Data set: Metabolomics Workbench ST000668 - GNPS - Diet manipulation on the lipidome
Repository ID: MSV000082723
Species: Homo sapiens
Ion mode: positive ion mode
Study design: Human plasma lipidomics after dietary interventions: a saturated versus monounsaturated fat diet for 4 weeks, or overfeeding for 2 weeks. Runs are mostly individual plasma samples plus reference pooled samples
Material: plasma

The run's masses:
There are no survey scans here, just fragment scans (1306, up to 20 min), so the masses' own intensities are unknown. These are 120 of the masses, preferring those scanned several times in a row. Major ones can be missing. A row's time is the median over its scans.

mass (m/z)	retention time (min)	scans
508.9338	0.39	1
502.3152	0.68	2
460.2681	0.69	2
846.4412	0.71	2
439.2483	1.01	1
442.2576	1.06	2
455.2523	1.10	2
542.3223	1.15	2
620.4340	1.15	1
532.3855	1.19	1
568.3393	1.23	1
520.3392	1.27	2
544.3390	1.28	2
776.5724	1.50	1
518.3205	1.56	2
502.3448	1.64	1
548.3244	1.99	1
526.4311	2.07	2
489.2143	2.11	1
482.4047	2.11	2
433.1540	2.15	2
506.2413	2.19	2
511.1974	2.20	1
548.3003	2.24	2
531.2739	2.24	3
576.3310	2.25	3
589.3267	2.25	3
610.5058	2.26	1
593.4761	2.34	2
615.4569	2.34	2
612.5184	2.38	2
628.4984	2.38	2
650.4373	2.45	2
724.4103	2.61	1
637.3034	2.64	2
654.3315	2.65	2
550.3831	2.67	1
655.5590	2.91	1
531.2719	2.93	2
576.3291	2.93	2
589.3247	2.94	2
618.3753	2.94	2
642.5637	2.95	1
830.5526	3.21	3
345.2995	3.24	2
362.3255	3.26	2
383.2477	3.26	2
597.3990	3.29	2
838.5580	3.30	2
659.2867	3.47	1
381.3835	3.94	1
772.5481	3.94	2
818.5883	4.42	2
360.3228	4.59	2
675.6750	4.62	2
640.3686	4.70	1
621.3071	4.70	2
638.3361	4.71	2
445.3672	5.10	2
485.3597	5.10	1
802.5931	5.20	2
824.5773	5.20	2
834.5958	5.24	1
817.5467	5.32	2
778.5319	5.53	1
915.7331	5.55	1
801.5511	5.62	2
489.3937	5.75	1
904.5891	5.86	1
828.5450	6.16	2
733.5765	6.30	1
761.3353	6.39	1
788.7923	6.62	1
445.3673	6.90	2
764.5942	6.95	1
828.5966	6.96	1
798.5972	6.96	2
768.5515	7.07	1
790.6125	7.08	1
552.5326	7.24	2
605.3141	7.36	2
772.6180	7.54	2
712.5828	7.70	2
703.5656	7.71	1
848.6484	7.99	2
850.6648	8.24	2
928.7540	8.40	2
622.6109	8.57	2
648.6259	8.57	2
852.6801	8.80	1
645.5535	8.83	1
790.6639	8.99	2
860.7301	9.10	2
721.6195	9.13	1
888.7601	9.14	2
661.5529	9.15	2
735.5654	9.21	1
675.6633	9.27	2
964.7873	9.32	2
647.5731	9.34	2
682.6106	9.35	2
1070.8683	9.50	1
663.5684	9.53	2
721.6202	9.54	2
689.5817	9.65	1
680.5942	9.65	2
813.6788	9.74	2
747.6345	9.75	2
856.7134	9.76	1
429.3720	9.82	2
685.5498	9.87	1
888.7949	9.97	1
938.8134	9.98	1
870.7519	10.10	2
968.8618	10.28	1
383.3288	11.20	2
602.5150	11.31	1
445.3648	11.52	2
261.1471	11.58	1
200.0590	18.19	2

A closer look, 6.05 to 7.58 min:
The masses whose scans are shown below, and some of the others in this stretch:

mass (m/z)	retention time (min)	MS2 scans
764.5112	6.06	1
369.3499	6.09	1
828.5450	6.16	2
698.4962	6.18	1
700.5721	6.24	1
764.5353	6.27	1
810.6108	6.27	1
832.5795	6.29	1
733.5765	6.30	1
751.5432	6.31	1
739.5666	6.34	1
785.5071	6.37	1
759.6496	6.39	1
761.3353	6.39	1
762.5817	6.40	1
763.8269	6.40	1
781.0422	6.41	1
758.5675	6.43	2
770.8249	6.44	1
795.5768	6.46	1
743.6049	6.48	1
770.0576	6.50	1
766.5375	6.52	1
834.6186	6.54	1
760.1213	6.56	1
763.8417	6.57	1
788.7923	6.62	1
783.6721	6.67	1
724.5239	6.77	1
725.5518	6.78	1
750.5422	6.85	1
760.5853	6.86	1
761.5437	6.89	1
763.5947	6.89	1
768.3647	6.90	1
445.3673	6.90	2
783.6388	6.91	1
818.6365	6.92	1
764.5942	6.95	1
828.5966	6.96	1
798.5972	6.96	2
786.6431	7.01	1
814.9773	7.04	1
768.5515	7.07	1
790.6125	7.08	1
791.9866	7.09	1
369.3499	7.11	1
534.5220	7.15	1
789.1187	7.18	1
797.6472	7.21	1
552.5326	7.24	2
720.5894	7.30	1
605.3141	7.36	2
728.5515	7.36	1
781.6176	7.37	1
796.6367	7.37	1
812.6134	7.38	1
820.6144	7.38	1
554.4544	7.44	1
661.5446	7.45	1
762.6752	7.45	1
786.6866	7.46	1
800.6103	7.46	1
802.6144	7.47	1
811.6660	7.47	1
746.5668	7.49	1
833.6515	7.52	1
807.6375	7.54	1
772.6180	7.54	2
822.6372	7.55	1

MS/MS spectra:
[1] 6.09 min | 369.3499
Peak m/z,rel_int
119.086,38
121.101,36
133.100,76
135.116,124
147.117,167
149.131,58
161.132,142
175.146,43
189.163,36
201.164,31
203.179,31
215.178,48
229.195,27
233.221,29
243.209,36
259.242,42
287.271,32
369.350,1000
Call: Composition C27H45+; not identified further. Confidence 1.00. Likely class: Steroids and steroid derivatives.
Fragment ions:
- m/z 119.086 C9H11+
- m/z 121.101 C9H13+
- m/z 133.100 C10H13+
- m/z 135.116 C10H15+
- m/z 147.117 C11H15+
- m/z 161.132 C12H17+
- m/z 189.163 C14H21+
- m/z 201.164 C15H21+
- m/z 203.179 C15H23+
- m/z 215.178 C16H23+
- m/z 229.195 C17H25+
- m/z 243.209 C18H27+
- m/z 259.242 C19H31+
- m/z 287.271 C21H35+
- m/z 369.350 precursor

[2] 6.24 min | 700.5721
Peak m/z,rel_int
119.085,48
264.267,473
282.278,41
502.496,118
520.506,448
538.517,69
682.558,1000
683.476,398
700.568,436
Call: Level 3: HexCer 18:1;O2/16:0 | C40H77NO8 | [M+H]+. Double-bond positions are not determined.
Fragment ions:
- m/z 119.085 C9H11+
- m/z 264.267 C18H34N+
- m/z 282.278 C18H36NO+
- m/z 502.496 C34H64NO+
- m/z 520.506 C34H66NO2+
- m/z 538.517 C34H68NO3+
- m/z 682.558 C40H76NO7+
- m/z 700.568 precursor

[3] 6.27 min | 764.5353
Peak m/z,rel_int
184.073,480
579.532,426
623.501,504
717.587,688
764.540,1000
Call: Best ion formula, uncertain: C40H79NO10P+. Confidence 0.89. Likely class: Glycerophospholipids. This scan alone may not settle the call.
Fragment ions:
- m/z 184.073 C5H15NO4P+
- m/z 579.532 C37H71O4+
- m/z 623.501 C34H72O7P+
- m/z 764.540 precursor

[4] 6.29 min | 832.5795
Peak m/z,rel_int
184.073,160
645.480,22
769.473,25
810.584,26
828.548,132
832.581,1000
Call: Lipid: PC 40:7 (C48H82NO8P, [M+H]+). Sum composition; the individual chains are not resolved.
Fragment ions:
- m/z 184.073 C5H15NO4P+
- m/z 645.480 C36H70O7P+
- m/z 832.581 precursor

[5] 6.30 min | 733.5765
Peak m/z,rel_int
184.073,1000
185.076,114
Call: Tentatively the lipid SM 35:1;O3 (C40H81N2O7P, [M+H]+). Confidence 0.70.
Fragment ions:
- m/z 184.073 C5H15NO4P+

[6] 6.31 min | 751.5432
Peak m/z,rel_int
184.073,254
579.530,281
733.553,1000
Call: Best ion formula, uncertain: C40H80O10P+. Some main peaks are unassigned, so the spectrum may be mixed.

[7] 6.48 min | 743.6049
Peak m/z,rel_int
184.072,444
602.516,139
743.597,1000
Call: SM 37:2;O2, C42H83N2O6P, [M+H]+; sphingomyelin by its class-specific fragments.
Fragment ions:
- m/z 184.072 C5H15NO4P+
- m/z 743.597 precursor

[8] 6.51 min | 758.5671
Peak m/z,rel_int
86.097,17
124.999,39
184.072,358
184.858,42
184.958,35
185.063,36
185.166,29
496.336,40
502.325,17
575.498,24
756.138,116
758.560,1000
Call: phosphatidylcholine; PC 34:2; C42H80NO8P; [M+H]+.
Fragment ions:
- m/z 86.097 C5H12N+
- m/z 124.999 C2H6O4P+
- m/z 184.072 C5H15NO4P+
- m/z 496.336 C24H51NO7P+
- m/z 575.498 C37H67O4+
- m/z 758.560 precursor

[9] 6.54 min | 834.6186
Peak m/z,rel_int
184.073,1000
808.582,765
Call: Likely the lipid PS 39:0 (C45H88NO10P, [M+H]+). Confidence 0.81.
Fragment ions:
- m/z 184.073 C5H15NO4P+

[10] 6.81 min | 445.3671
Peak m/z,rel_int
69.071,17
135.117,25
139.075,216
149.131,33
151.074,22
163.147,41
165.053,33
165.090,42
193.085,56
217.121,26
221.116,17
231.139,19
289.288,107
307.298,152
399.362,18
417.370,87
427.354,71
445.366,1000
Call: Composition C29H49O3+; not identified further. Confidence 0.98.
Fragment ions:
- m/z 135.117 C10H15+
- m/z 139.075 C8H11O2+
- m/z 151.074 C9H11O2+
- m/z 163.147 C12H19+
- m/z 165.053 C9H9O3+
- m/z 165.090 C10H13O2+
- m/z 193.085 C11H13O3+
- m/z 217.121 C14H17O2+
- m/z 221.116 C13H17O3+
- m/z 231.139 C15H19O2+
- m/z 289.288 C21H37+
- m/z 307.298 C21H39O+
- m/z 399.362 C28H47O+
- m/z 417.370 C28H49O2+
- m/z 427.354 C29H47O2+
- m/z 445.366 precursor

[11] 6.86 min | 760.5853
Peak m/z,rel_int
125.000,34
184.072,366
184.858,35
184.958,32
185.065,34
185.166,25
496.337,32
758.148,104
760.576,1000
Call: Fragments are those of a phosphatidylcholine. Mass fits PC 34:1, C42H82NO8P, as [M+H]+.
Fragment ions:
- m/z 125.000 C2H6O4P+
- m/z 184.072 C5H15NO4P+
- m/z 496.337 C24H51NO7P+
- m/z 760.576 precursor

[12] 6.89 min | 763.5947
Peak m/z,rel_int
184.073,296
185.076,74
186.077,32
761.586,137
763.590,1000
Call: Best ion formula, uncertain: C41H84N2O8P+. This scan alone may not settle the call. Confidence 0.78.
Fragment ions:
- m/z 184.073 C5H15NO4P+

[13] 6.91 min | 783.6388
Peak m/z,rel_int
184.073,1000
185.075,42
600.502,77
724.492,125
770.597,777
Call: [M+H]+ of SM 40:3;O2, C45H87N2O6P (rule-based lipid annotation). Only the total of carbons and double bonds is known.
Fragment ions:
- m/z 184.073 C5H15NO4P+

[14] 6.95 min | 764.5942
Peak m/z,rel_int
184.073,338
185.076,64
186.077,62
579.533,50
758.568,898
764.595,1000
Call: Best ion formula, uncertain: C41H84N2O8P+. What was isolated is the M+1 isotope of that ion.

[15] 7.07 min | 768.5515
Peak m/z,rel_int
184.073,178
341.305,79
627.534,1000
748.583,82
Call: Composition C43H79NO8P+; not identified further. Confidence 0.99. Likely class: Glycerophospholipids.
Fragment ions:
- m/z 184.073 C5H15NO4P+
- m/z 341.305 C21H41O3+
- m/z 627.534 C41H71O4+

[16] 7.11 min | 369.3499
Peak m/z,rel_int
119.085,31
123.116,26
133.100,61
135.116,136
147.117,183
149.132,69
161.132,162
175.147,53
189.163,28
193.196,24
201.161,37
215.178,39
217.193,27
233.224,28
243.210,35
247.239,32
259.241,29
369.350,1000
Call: Composition C27H45+; not identified further. Confidence 1.00. Likely class: Steroids and steroid derivatives.
Fragment ions:
- m/z 119.085 C9H11+
- m/z 123.116 C9H15+
- m/z 133.100 C10H13+
- m/z 135.116 C10H15+
- m/z 147.117 C11H15+
- m/z 149.132 C11H17+
- m/z 161.132 C12H17+
- m/z 175.147 C13H19+
- m/z 189.163 C14H21+
- m/z 193.196 C14H25+
- m/z 215.178 C16H23+
- m/z 243.210 C18H27+
- m/z 259.241 C19H31+
- m/z 369.350 precursor

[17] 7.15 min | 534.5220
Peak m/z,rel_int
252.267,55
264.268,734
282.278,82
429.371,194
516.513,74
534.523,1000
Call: Composition C35H68NO2+; not identified further. Confidence 1.00. Likely class: Sphingolipids.
Fragment ions:
- m/z 252.267 C17H34N+
- m/z 264.268 C18H34N+
- m/z 282.278 C18H36NO+
- m/z 516.513 C35H66NO+
- m/z 534.523 precursor

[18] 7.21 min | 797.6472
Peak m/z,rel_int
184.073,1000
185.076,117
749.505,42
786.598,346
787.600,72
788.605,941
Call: Composition C46H90N2O6P+; not identified further. This scan alone may not settle the call.

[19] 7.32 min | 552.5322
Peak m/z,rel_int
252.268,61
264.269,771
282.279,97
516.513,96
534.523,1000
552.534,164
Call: Cer 18:1;O2/17:0, C35H69NO3, [M+H]+; ceramide by its class-specific fragments.
Fragment ions:
- m/z 252.268 C17H34N+
- m/z 264.269 C18H34N+
- m/z 282.279 C18H36NO+
- m/z 516.513 C35H66NO+
- m/z 534.523 C35H68NO2+
- m/z 552.534 precursor

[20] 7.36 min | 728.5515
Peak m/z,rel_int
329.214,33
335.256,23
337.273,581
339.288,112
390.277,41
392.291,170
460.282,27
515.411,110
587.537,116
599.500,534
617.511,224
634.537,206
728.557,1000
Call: Ion C41H79NO7P+, likely [M+H]+ of C41H78NO7P; structure open. Confidence 0.99. Likely class: Glycerophospholipids.
Fragment ions:
- m/z 335.256 C21H35O3+
- m/z 337.273 C21H37O3+
- m/z 339.288 C21H39O3+
- m/z 392.291 C20H43NO4P+
- m/z 460.282 C23H43NO6P+
- m/z 587.537 C39H71O3+
- m/z 599.500 C39H67O4+
- m/z 728.557 precursor

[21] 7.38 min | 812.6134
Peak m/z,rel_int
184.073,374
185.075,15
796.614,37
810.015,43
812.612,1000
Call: PC 38:3, C46H86NO8P, [M+H]+; phosphatidylcholine by its class-specific fragments.
Fragment ions:
- m/z 184.073 C5H15NO4P+
- m/z 812.612 precursor

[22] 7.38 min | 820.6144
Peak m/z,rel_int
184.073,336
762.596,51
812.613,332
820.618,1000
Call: ether phosphatidylcholine; PC O-40:6; C48H86NO7P; [M+H]+.
Fragment ions:
- m/z 184.073 C5H15NO4P+
- m/z 820.618 precursor

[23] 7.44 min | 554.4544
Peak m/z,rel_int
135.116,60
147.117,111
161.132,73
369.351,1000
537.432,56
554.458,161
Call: Fragments with one fitting formula: 161.132 C12H17+, 147.117 C11H15+, 135.116 C10H15+.

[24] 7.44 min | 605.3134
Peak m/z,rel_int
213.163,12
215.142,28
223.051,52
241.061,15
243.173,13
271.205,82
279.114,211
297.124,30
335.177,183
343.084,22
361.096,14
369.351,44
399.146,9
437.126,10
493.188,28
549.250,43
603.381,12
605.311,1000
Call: [M+H]+ of C33H50O6P2. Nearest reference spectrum Bis (2,4-di-tert-butylphenyl) pentaerythritol diphosphite, CC(C)(C)c1ccc(OP2OCC3(CO2)COP(Oc2ccc(C(C)(C)C)cc2C(C)(C)C)OC3)c(C(C)(C)C)c1; the fit is partial, so an isomer is as likely.
Fragment ions:
- m/z 213.163 C16H21+
- m/z 215.142 C15H19O+
- m/z 223.051 C11H12O3P+
- m/z 243.173 C17H23O+
- m/z 271.205 C19H27O+
- m/z 279.114 C15H20O3P+
- m/z 335.177 C19H28O3P+
- m/z 605.311 precursor

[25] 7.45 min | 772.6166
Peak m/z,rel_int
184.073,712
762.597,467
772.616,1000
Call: ether phosphatidylcholine; PC O-36:2; C44H86NO7P; [M+H]+.
Fragment ions:
- m/z 184.073 C5H15NO4P+
- m/z 772.616 precursor

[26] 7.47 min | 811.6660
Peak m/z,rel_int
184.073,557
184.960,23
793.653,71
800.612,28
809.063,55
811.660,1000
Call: Fragments are those of a sphingomyelin. Mass fits SM 42:3;O2, C47H91N2O6P, as [M+H]+.
Fragment ions:
- m/z 184.073 C5H15NO4P+
- m/z 793.653 C47H90N2O5P+
- m/z 811.660 precursor

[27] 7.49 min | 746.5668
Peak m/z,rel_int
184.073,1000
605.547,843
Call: Composition C41H81NO8P+; not identified further. Confidence 0.98. Likely class: Glycerophospholipids.
Fragment ions:
- m/z 184.073 C5H15NO4P+
- m/z 605.547 C39H73O4+

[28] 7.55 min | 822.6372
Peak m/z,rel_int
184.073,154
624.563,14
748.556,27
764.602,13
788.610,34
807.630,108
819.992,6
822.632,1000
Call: [M+H]+ of PC O-40:5, C48H88NO7P (rule-based lipid annotation).
Fragment ions:
- m/z 184.073 C5H15NO4P+
- m/z 788.610 C48H85O6P+•
- m/z 822.632 precursor

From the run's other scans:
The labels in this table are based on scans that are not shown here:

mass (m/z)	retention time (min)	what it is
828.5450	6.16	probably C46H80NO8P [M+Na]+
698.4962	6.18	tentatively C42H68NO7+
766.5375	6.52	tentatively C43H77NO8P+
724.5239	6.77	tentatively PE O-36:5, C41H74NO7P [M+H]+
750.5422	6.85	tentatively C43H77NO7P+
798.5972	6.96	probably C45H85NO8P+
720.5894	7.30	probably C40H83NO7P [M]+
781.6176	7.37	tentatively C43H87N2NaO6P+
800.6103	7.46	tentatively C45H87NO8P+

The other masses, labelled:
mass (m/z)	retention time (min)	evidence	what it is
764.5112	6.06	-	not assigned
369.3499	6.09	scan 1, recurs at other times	C27H45+ (perhaps background, or a peak's tail)
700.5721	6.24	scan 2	HexCer 18:1;O2/16:0, C40H77NO8 [M+H]+
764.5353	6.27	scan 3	tentatively C40H79NO10P+
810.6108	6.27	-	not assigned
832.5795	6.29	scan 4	PC 40:7, C48H82NO8P [M+H]+
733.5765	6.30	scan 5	tentatively SM 35:1;O3, C40H81N2O7P [M+H]+
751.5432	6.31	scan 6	tentatively C40H80O10P+ (the spectrum may be mixed)
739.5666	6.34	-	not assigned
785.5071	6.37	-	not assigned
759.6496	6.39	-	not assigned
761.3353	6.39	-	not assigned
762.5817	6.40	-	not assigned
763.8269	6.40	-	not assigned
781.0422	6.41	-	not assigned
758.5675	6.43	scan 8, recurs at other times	PC 34:2, C42H80NO8P [M+H]+ (perhaps background, or a peak's tail)
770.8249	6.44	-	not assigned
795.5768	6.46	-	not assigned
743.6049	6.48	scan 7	SM 37:2;O2, C42H83N2O6P [M+H]+
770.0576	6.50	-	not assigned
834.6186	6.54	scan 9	likely PS 39:0, C45H88NO10P [M+H]+
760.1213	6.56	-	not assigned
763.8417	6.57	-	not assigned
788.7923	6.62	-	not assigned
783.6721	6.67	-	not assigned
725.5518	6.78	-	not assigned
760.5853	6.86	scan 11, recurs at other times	PC 34:1, C42H82NO8P [M+H]+ (perhaps background, or a peak's tail)
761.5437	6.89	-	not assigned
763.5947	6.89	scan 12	tentatively C41H84N2O8P+
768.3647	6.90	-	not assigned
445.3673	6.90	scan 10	C29H49O3+
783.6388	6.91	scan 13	SM 40:3;O2, C45H87N2O6P [M+H]+
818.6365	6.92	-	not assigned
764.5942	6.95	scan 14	perhaps an isotope peak of C41H84N2O8P+
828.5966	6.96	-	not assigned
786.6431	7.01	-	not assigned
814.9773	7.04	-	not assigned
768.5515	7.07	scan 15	C43H79NO8P+
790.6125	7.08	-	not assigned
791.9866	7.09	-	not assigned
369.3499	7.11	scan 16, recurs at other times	C27H45+ (perhaps background, or a peak's tail)
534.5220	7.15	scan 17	C35H68NO2+
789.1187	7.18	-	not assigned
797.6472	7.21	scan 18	probably C46H90N2O6P+
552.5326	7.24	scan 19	Cer 18:1;O2/17:0, C35H69NO3 [M+H]+
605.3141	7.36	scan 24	tentatively Bis (2,4-di-tert-butylphenyl) pentaerythritol diphosphite or an isomer, C33H50O6P2 [M+H]+, usually a lab contaminant
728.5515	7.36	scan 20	probably C41H78NO7P [M+H]+
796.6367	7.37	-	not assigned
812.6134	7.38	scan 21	PC 38:3, C46H86NO8P [M+H]+
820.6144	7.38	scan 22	PC O-40:6, C48H86NO7P [M+H]+
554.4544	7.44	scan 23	not assigned
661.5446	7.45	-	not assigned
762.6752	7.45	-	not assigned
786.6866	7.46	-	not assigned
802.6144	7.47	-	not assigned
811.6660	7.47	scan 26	SM 42:3;O2, C47H91N2O6P [M+H]+
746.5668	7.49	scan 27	C41H81NO8P+
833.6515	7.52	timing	probably [M+Na]+ of the molecule that gives 811.6660 (SM 42:3;O2)
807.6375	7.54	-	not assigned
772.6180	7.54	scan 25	PC O-36:2, C44H86NO7P [M+H]+
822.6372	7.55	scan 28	PC O-40:5, C48H88NO7P [M+H]+

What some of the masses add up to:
- At 7.47 min, 2 masses probably come from one molecule, SM 42:3;O2 (C47H91N2O6P): 811.6660 [M+H]+ and 833.6515 [M+Na]+.